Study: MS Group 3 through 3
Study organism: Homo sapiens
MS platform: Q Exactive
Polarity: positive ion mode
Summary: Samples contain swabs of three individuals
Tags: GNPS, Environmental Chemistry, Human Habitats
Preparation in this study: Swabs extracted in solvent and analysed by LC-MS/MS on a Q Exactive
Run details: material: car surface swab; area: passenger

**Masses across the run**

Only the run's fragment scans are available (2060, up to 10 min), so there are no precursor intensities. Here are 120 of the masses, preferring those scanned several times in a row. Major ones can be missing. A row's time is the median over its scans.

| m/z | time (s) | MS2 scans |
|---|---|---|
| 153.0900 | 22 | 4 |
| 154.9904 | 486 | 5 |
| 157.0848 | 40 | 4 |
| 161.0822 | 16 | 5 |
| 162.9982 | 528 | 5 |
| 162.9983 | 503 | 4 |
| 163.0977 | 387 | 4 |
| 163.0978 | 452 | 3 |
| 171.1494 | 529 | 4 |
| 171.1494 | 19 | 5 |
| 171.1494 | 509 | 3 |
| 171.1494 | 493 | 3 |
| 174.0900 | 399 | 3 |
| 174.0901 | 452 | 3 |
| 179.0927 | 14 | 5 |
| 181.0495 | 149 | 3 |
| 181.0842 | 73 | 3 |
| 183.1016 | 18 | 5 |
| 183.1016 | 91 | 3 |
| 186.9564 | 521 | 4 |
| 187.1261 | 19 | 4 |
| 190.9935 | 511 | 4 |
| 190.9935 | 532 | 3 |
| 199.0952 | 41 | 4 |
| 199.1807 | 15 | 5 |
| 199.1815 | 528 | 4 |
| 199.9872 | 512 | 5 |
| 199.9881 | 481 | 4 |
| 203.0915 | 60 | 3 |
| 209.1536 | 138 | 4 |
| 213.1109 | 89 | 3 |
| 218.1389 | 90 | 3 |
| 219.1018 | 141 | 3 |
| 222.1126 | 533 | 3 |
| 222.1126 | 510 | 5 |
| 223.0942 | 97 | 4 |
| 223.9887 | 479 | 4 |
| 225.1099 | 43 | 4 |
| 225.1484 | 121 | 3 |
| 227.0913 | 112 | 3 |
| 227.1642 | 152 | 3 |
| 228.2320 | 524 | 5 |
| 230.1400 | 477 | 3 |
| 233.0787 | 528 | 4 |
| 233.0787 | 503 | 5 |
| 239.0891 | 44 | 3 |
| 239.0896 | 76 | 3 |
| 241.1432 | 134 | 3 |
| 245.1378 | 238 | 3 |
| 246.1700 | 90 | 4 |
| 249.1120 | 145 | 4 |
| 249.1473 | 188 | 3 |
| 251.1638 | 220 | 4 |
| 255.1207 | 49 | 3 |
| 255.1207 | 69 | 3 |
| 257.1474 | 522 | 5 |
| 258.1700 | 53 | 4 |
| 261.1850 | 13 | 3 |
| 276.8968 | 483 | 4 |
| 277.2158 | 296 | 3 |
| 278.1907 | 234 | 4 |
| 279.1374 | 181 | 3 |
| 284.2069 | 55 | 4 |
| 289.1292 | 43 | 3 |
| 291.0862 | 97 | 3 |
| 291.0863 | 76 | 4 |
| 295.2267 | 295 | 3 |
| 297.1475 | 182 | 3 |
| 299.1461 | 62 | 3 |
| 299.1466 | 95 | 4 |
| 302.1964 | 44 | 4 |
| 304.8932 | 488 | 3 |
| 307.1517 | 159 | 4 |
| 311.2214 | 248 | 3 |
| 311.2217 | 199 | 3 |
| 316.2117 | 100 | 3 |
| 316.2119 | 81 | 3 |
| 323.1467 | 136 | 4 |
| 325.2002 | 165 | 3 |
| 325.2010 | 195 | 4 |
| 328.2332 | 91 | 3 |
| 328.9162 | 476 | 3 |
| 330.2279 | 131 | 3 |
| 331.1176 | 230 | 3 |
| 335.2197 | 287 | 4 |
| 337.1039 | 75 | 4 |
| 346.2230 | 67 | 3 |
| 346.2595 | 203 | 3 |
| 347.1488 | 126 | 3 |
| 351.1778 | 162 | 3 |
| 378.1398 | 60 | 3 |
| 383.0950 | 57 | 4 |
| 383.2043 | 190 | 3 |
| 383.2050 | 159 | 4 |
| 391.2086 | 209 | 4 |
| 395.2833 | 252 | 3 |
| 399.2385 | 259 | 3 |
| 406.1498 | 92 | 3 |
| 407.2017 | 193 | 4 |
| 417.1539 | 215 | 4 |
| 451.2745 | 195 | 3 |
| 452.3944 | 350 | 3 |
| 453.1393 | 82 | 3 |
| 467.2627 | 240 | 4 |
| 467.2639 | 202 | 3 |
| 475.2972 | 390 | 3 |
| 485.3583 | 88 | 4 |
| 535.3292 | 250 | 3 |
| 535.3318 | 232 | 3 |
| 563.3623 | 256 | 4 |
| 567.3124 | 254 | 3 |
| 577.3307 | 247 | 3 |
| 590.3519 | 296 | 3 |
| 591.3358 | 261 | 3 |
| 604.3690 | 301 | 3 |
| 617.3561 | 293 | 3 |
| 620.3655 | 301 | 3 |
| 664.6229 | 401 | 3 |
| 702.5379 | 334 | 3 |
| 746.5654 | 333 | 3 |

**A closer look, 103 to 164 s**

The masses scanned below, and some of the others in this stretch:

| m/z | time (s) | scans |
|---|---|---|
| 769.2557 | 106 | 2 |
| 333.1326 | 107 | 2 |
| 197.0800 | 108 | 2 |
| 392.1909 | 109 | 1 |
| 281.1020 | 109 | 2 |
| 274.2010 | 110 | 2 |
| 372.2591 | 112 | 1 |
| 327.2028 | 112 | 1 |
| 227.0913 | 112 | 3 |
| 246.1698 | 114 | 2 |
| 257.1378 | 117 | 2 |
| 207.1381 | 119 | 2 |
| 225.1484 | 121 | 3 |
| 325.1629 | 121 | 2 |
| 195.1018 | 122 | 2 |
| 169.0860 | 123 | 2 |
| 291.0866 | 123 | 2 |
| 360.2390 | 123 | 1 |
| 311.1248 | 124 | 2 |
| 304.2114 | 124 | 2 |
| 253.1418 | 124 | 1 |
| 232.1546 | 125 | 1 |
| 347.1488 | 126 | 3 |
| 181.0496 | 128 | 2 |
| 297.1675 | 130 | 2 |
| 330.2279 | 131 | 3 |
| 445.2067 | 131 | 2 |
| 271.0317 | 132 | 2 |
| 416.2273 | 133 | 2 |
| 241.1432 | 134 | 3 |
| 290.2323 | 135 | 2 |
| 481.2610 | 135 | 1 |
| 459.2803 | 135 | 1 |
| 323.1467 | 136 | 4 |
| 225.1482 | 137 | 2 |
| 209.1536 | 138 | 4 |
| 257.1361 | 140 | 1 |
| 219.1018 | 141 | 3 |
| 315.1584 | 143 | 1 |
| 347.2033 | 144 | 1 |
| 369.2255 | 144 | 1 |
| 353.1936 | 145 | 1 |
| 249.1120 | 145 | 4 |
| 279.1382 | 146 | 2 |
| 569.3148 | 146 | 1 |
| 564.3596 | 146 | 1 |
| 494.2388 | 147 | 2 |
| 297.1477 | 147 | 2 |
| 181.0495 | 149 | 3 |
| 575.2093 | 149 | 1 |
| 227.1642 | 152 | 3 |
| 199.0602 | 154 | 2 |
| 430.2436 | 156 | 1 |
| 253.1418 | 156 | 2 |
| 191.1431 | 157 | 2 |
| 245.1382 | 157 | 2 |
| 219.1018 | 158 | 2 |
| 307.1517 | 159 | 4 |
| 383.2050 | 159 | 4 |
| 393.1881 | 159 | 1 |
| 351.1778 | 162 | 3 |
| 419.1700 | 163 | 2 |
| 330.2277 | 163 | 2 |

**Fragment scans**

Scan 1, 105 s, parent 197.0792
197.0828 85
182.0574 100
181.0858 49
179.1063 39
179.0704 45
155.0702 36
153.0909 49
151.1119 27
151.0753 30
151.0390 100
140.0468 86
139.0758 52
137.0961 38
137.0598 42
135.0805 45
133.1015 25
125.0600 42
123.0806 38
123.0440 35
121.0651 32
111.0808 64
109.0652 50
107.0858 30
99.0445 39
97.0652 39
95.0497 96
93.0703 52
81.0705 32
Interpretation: By mass alone: 155.0702 C8H11O3+, 137.0961 C9H13O+, 125.0600 C7H9O2+, 123.0440 C7H7O2+, 121.0651 C8H9O+, 111.0808 C7H11O+, 107.0858 C8H11+, 99.0445 C5H7O2+, 97.0652 C6H9O+, 81.0705 C6H9+.

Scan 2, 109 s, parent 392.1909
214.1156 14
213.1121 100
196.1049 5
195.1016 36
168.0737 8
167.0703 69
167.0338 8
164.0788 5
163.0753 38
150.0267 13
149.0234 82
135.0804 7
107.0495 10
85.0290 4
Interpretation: Tentatively Dihydrosyringin, COc1cc(CCCO)cc(OC)c1OC1OC(CO)C(O)C(O)C1O or a related isomer (C17H26O9, [M+NH4]+). Likely class: Organooxygen compounds.
Assigned peaks: m/z 213.1121 C11H17O4+ | m/z 195.1016 C11H15O3+ | m/z 167.0703 C9H11O3+ | m/z 167.0338 C8H7O4+ | m/z 163.0753 C10H11O2+ | m/z 149.0234 C8H5O3+ | m/z 107.0495 C7H7O+ | m/z 85.0290 C4H5O2+

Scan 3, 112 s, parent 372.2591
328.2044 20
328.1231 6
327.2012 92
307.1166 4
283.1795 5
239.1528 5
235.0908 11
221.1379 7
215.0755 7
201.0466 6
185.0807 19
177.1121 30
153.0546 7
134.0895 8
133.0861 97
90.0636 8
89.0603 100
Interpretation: Ion C16H38NO8+, likely [M+NH4]+ of C16H34O8; structure open. Likely class: Organooxygen compounds.
Assigned peaks: m/z 327.2012 C14H31O8+ | m/z 215.0755 C6H15O8+ | m/z 185.0807 C9H13O4+ | m/z 177.1121 C8H17O4+ | m/z 153.0546 C8H9O3+ | m/z 89.0603 C4H9O2+

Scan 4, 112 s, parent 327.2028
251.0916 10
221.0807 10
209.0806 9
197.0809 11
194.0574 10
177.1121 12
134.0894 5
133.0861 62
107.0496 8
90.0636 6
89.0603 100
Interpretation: Likely heptaethylene glycol, OCCOCCOCCOCCOCCOCCOCCO (C14H30O8, [M+H]+). Likely class: Organooxygen compounds.
Chance of each structure for C14H30O8 [M+H]+: heptaethylene glycol, OCCOCCOCCOCCOCCOCCOCCO, p=89% | other, p=11%
Assigned peaks: m/z 177.1121 C8H17O4+ (*CCOCCOCCOCCO) | m/z 107.0496 C7H7O+ | m/z 89.0603 C4H9O2+ (*CCOCCO)

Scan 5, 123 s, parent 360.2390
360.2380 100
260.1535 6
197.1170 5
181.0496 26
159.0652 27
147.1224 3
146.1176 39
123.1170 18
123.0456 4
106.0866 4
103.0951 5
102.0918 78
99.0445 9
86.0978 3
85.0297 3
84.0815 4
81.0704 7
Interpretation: Candidate ion formulas, none certain: C18H34NO6+ 0.25. By mass alone: 146.1176 C7H16NO2+, 123.1170 C9H15+, 102.0918 C5H12NO+, 99.0445 C5H7O2+, 81.0704 C6H9+.

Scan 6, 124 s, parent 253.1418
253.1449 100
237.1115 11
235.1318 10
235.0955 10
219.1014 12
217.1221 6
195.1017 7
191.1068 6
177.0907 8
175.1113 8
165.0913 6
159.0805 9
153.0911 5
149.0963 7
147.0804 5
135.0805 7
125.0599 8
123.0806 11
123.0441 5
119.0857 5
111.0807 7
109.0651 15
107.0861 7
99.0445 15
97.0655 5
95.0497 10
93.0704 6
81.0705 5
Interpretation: Neutral losses: H2O to 235.1318. By mass alone: 165.0913 C10H13O2+, 125.0599 C7H9O2+, 123.0441 C7H7O2+, 119.0857 C9H11+, 111.0807 C7H11O+, 109.0651 C7H9O+, 99.0445 C5H7O2+, 97.0655 C6H9O+, 81.0705 C6H9+.

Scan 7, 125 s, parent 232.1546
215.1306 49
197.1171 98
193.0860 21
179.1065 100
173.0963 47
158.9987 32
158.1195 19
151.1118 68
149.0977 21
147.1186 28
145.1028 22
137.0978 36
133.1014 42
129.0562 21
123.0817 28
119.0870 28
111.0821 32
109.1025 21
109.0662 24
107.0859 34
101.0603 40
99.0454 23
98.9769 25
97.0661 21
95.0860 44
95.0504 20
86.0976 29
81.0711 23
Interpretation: Ion formula C11H22NO4+; adduct and structure open. A better scan would help confirm this.

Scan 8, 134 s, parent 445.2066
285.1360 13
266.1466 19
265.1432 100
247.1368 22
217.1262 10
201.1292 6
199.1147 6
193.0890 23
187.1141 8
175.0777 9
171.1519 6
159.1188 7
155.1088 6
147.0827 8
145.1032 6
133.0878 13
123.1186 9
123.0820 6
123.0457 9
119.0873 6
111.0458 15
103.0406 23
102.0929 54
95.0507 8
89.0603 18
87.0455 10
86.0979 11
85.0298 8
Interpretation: Neutral losses: C6H12O6 to 265.1432. By mass alone: 89.0603 C4H9O2+.

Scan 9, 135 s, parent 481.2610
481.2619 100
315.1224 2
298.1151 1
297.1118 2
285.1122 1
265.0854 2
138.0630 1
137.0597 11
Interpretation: Likely decaethylene glycol, OCCOCCOCCOCCOCCOCCOCCOCCOCCOCCO (C20H42O11, [M+Na]+). Likely class: Organooxygen compounds. Another ion of the same compound would help confirm this.
Assigned peaks: m/z 481.2619 precursor | m/z 137.0597 C8H9O2+

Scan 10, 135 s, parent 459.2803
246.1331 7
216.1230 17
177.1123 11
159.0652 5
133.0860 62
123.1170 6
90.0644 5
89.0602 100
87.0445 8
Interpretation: Comes out with scan 9, and together they fit one molecule, C20H42O11, as [M+Na]+ there and [M+H]+ here. Likely decaethylene glycol, OCCOCCOCCOCCOCCOCCOCCOCCOCCOCCO (C20H42O11, [M+H]+). Likely class: Organooxygen compounds.
Chance of each structure for C20H42O11 [M+H]+: decaethylene glycol, OCCOCCOCCOCCOCCOCCOCCOCCOCCOCCO, p=88% | other, p=12%
Assigned peaks: m/z 177.1123 C8H17O4+ (*CCOCCOCCOCCO) | m/z 159.0652 C7H11O4+ | m/z 123.1170 C9H15+ | m/z 89.0602 C4H9O2+ (*CCOCCO) | m/z 87.0445 C4H7O2+

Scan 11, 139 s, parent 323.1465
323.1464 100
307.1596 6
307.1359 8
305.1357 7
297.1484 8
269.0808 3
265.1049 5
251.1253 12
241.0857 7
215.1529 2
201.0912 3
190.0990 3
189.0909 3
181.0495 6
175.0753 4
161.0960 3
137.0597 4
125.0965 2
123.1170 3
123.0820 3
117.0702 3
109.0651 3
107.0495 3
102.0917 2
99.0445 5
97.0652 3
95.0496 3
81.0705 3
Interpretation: Best ion formula, uncertain: C15H24NaO6+. A better scan would help confirm this.
Assigned peaks: m/z 323.1464 precursor | m/z 305.1357 C15H22NaO5+ | m/z 265.1049 C12H18NaO5+ | m/z 251.1253 C12H20NaO4+ | m/z 201.0912 C13H13O2+ | m/z 190.0990 C12H14O2+• | m/z 189.0909 C12H13O2+ | m/z 181.0495 C9H9O4+ | m/z 175.0753 C11H11O2+ | m/z 161.0960 C11H13O+ | m/z 137.0597 C8H9O2+ | m/z 123.1170 C9H15+ | m/z 117.0702 C9H9+ | m/z 109.0651 C7H9O+ | m/z 107.0495 C7H7O+ | m/z 99.0445 C5H7O2+ | m/z 97.0652 C6H9O+ | m/z 95.0496 C6H7O+ | m/z 81.0705 C6H9+

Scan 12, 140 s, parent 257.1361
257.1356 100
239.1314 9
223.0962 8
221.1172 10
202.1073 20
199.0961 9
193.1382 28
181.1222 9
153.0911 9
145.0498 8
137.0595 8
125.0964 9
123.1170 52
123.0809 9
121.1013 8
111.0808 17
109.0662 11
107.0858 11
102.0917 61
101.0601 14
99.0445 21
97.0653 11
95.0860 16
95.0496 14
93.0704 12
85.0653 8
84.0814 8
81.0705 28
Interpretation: By mass alone: 107.0858 C8H11+, 102.0917 C5H12NO+, 101.0601 C5H9O2+, 95.0860 C7H11+, 93.0704 C7H9+, 85.0653 C5H9O+, 84.0814 C5H10N+, 81.0705 C6H9+.

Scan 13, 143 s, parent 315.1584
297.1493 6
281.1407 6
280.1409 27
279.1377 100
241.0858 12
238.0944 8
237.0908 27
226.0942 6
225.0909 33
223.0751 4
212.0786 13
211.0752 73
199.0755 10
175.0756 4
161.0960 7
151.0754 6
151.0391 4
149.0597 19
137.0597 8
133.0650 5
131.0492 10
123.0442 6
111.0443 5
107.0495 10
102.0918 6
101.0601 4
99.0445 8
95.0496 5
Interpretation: Ion C19H23O4+, likely [M+H]+ of C19H22O4; structure open.
Chance of each structure for C19H22O4 [M+H]+: Oc1ccc2cc1Oc1ccc(cc1)CCC(O)CC(O)CC2, p=19% | Oc1ccc2cc1Oc1ccc(cc1)CCCCC(O)C(O)C2 (in silico), p=5% | other, p=76%
Assigned peaks: m/z 297.1493 C19H21O3+ | m/z 279.1377 C19H19O2+ | m/z 241.0858 C15H13O3+ | m/z 237.0908 C16H13O2+ | m/z 225.0909 C15H13O2+ | m/z 211.0752 C14H11O2+ | m/z 199.0755 C13H11O2+ | m/z 175.0756 C11H11O2+ | m/z 161.0960 C11H13O+ | m/z 151.0754 C9H11O2+ | m/z 151.0391 C8H7O3+ | m/z 149.0597 C9H9O2+ | m/z 137.0597 C8H9O2+ | m/z 133.0650 C9H9O+ | m/z 131.0492 C9H7O+ | m/z 123.0442 C7H7O2+ | m/z 111.0443 C6H7O2+ | m/z 107.0495 C7H7O+ | m/z 101.0601 C5H9O2+ | m/z 99.0445 C5H7O2+ | m/z 95.0496 C6H7O+

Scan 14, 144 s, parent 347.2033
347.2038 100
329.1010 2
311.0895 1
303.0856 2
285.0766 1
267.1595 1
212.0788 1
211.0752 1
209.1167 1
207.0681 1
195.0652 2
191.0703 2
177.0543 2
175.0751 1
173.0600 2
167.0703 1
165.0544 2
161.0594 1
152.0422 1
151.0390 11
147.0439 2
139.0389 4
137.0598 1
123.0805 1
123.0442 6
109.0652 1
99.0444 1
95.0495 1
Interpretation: By mass alone: 139.0389 C7H7O3+, 123.0442 C7H7O2+, 109.0652 C7H9O+, 99.0444 C5H7O2+, 95.0495 C6H7O+.

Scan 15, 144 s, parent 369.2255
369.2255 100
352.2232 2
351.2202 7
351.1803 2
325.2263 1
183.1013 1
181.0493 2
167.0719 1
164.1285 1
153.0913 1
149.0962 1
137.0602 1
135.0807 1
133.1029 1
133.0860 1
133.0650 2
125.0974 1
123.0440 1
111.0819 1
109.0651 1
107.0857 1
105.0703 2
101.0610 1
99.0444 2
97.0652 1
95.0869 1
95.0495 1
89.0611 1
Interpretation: Best ion formula, uncertain: C18H34NaO6+. A better scan would help confirm this.

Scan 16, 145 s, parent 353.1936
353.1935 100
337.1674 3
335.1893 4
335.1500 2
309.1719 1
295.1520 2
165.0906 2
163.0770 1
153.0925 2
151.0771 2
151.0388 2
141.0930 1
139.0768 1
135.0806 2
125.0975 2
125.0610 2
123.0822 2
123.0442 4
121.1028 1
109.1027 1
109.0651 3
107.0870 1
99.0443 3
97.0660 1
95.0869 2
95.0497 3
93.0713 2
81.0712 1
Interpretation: By mass alone: 123.0442 C7H7O2+, 109.0651 C7H9O+, 99.0443 C5H7O2+, 95.0497 C6H7O+.

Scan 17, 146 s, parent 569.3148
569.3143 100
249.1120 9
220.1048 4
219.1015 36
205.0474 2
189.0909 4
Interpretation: Likely dodecaethylene glycol, OCCOCCOCCOCCOCCOCCOCCOCCOCCOCCOCCOCCO (C24H50O13, [M+Na]+). Likely class: Organooxygen compounds. Another ion of the same compound would help confirm this.
Assigned peaks: m/z 569.3143 precursor | m/z 249.1120 C14H17O4+ | m/z 219.1015 C13H15O3+ | m/z 189.0909 C12H13O2+

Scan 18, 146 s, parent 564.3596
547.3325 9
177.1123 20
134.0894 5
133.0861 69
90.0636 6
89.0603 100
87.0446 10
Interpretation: Appears at about the same time as scan 17, and the two masses fit one molecule, C24H50O13, as [M+Na]+ there and [M+NH4]+ here. Putatively dodecaethylene glycol (C24H50O13, [M+NH4]+): O(CCOCCOCCOCCO)CCOCCOCCOCCOCCOCCOCCOCCO.
Assigned peaks: m/z 547.3325 C24H51O13+ | m/z 177.1123 C8H17O4+ (*CCOCCOCCOCCO) | m/z 89.0603 C4H9O2+ (*CCOCCO) | m/z 87.0446 C4H7O2+

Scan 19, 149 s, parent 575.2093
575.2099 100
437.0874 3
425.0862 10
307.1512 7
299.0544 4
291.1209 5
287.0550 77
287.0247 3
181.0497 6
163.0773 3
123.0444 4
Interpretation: Ion C27H36NaO12+, likely [M+Na]+ of C27H36O12; structure open. A better scan would help confirm this.
Chance of each structure for C27H36O12 [M+Na]+: Lyoniside, COc1cc(C2c3c(cc(OC)c(O)c3OC)CC(CO)C2COC2OCC(O)C(O)C2O)cc(OC)c1O, p=12% | other, p=88%
Assigned peaks: m/z 575.2099 precursor | m/z 307.1512 C15H24NaO5+ | m/z 299.0544 C16H11O6+ | m/z 291.1209 C14H20NaO5+ | m/z 287.0550 C15H11O6+ | m/z 287.0247 C7H11O12+ | m/z 181.0497 C9H9O4+ | m/z 123.0444 C7H7O2+

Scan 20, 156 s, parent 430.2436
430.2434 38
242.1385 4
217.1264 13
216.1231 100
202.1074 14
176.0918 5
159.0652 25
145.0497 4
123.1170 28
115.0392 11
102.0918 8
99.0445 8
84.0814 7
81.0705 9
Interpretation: Ion C21H36NO8+, likely [M+H]+ of C21H35NO8; structure open.
Chance of each structure for C21H35NO8 [M+H]+: COC(=O)CCC(=O)OCCN1C(C)(C)CC(OC(=O)CCC(=O)OC)CC1(C)C, p=49% | CC1(C)CC(OC(=O)CCCC(=O)O)CC(C)(C)N1CCOC(=O)CCCC(=O)O (in silico), p=3% | other, p=48%
Assigned peaks: m/z 430.2434 precursor | m/z 242.1385 C12H20NO4+ | m/z 216.1231 C10H18NO4+ | m/z 202.1074 C9H16NO4+ | m/z 176.0918 C7H14NO4+ | m/z 159.0652 C7H11O4+ | m/z 145.0497 C6H9O4+ | m/z 123.1170 C9H15+ | m/z 115.0392 C5H7O3+ | m/z 102.0918 C5H12NO+ | m/z 99.0445 C5H7O2+ | m/z 84.0814 C5H10N+ | m/z 81.0705 C6H9+

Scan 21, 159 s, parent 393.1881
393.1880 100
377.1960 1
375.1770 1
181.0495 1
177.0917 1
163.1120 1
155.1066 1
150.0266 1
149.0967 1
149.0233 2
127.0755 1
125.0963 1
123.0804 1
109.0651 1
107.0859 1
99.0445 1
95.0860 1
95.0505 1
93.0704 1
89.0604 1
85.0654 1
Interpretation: Best ion formula, uncertain: C19H30NaO7+. A better scan would help confirm this.
Assigned peaks: m/z 393.1880 precursor | m/z 375.1770 C19H28NaO6+ | m/z 181.0495 C9H9O4+ | m/z 177.0917 C11H13O2+ | m/z 163.1120 C11H15O+ | m/z 155.1066 C9H15O2+ | m/z 149.0233 C8H5O3+ | m/z 127.0755 C7H11O2+ | m/z 109.0651 C7H9O+ | m/z 107.0859 C8H11+ | m/z 99.0445 C5H7O2+ | m/z 95.0860 C7H11+ | m/z 93.0704 C7H9+ | m/z 89.0604 C4H9O2+ | m/z 85.0654 C5H9O+

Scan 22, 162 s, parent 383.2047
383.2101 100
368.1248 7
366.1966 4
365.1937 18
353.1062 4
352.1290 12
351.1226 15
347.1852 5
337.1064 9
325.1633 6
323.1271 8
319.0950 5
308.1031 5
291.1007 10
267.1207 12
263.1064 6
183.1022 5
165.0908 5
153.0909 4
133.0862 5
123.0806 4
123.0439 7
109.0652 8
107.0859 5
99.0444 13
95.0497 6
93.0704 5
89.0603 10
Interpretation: Neutral losses: H2O to 365.1937. By mass alone: 123.0439 C7H7O2+, 109.0652 C7H9O+, 107.0859 C8H11+, 99.0444 C5H7O2+, 95.0497 C6H7O+, 93.0704 C7H9+, 89.0603 C4H9O2+.

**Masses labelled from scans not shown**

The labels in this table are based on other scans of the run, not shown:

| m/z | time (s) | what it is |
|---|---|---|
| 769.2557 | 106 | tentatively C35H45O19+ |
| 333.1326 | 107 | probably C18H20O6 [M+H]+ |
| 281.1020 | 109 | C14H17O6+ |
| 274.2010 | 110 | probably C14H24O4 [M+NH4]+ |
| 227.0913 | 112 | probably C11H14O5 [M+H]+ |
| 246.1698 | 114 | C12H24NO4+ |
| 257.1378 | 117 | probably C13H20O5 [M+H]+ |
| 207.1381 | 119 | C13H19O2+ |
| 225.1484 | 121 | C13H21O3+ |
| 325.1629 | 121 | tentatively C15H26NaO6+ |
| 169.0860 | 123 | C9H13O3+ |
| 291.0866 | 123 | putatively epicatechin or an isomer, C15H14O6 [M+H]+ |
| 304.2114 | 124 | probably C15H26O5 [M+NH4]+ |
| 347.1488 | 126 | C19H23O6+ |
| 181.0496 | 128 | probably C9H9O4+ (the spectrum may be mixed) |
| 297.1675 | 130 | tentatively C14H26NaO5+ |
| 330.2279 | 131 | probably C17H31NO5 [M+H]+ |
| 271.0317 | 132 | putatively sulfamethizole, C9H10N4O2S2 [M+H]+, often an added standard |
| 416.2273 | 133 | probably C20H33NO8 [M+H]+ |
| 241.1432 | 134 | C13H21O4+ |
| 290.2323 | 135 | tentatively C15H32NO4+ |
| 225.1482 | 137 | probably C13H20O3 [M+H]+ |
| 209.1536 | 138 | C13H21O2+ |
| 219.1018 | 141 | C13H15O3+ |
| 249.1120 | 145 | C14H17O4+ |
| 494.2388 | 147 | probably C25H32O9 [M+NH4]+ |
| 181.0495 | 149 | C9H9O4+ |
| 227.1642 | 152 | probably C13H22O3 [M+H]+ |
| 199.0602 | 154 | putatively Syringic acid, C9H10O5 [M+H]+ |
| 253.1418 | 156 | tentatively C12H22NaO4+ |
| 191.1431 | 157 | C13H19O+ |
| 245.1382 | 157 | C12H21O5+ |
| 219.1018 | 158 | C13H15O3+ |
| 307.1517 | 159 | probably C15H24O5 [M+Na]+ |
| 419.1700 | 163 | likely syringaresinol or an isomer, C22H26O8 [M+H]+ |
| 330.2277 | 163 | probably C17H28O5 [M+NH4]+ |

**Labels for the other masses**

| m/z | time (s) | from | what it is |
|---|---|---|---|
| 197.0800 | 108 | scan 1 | unassigned |
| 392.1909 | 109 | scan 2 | tentatively Dihydrosyringin or an isomer, C17H26O9 [M+NH4]+ |
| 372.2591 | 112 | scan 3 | probably C16H34O8 [M+NH4]+ |
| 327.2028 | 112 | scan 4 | likely heptaethylene glycol, C14H30O8 [M+H]+, usually a lab contaminant |
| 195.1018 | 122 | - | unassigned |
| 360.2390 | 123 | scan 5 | unassigned |
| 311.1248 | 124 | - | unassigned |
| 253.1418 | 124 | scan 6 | unassigned |
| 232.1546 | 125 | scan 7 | probably C11H22NO4+ |
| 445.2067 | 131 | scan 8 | unassigned |
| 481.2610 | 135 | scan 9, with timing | probably [M+Na]+ of the molecule that gives 459.2803 (likely decaethylene glycol), usually a lab contaminant |
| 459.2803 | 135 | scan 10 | likely decaethylene glycol, C20H42O11 [M+H]+, usually a lab contaminant |
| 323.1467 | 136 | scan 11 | tentatively C15H24NaO6+ |
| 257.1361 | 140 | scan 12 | unassigned |
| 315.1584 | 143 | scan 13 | probably C19H22O4 [M+H]+ |
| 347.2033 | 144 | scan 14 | unassigned |
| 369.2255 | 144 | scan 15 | tentatively C18H34NaO6+ |
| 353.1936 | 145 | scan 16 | unassigned |
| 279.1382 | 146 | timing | probably [M+H-2H2O]+ of the molecule that gives 315.1584 (C19H22O4) |
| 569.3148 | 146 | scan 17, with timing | probably [M+Na]+ of the molecule that gives 564.3596 (putatively dodecaethylene glycol), usually a lab contaminant |
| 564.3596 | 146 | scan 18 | putatively dodecaethylene glycol, C24H50O13 [M+NH4]+, usually a lab contaminant |
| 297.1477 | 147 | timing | probably [M+H-H2O]+ of the molecule that gives 315.1584 (C19H22O4) |
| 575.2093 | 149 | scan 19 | probably C27H36O12 [M+Na]+ |
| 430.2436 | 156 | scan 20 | probably C21H35NO8 [M+H]+ |
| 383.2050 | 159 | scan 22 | unassigned |
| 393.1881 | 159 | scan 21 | tentatively C19H30NaO7+ |
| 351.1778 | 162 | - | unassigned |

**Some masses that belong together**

- At 135 s, 2 masses probably come from one molecule, likely decaethylene glycol (C20H42O11), usually a lab contaminant: 459.2803 [M+H]+ and 481.2610 [M+Na]+.
- At 143 s, 3 masses probably come from one molecule, C19H22O4: 315.1584 [M+H]+, 297.1477 [M+H-H2O]+ and 279.1382 [M+H-2H2O]+.
- At 146 s, 2 masses probably come from one molecule, putatively dodecaethylene glycol (C24H50O13), usually a lab contaminant: 564.3596 [M+NH4]+ and 569.3148 [M+Na]+.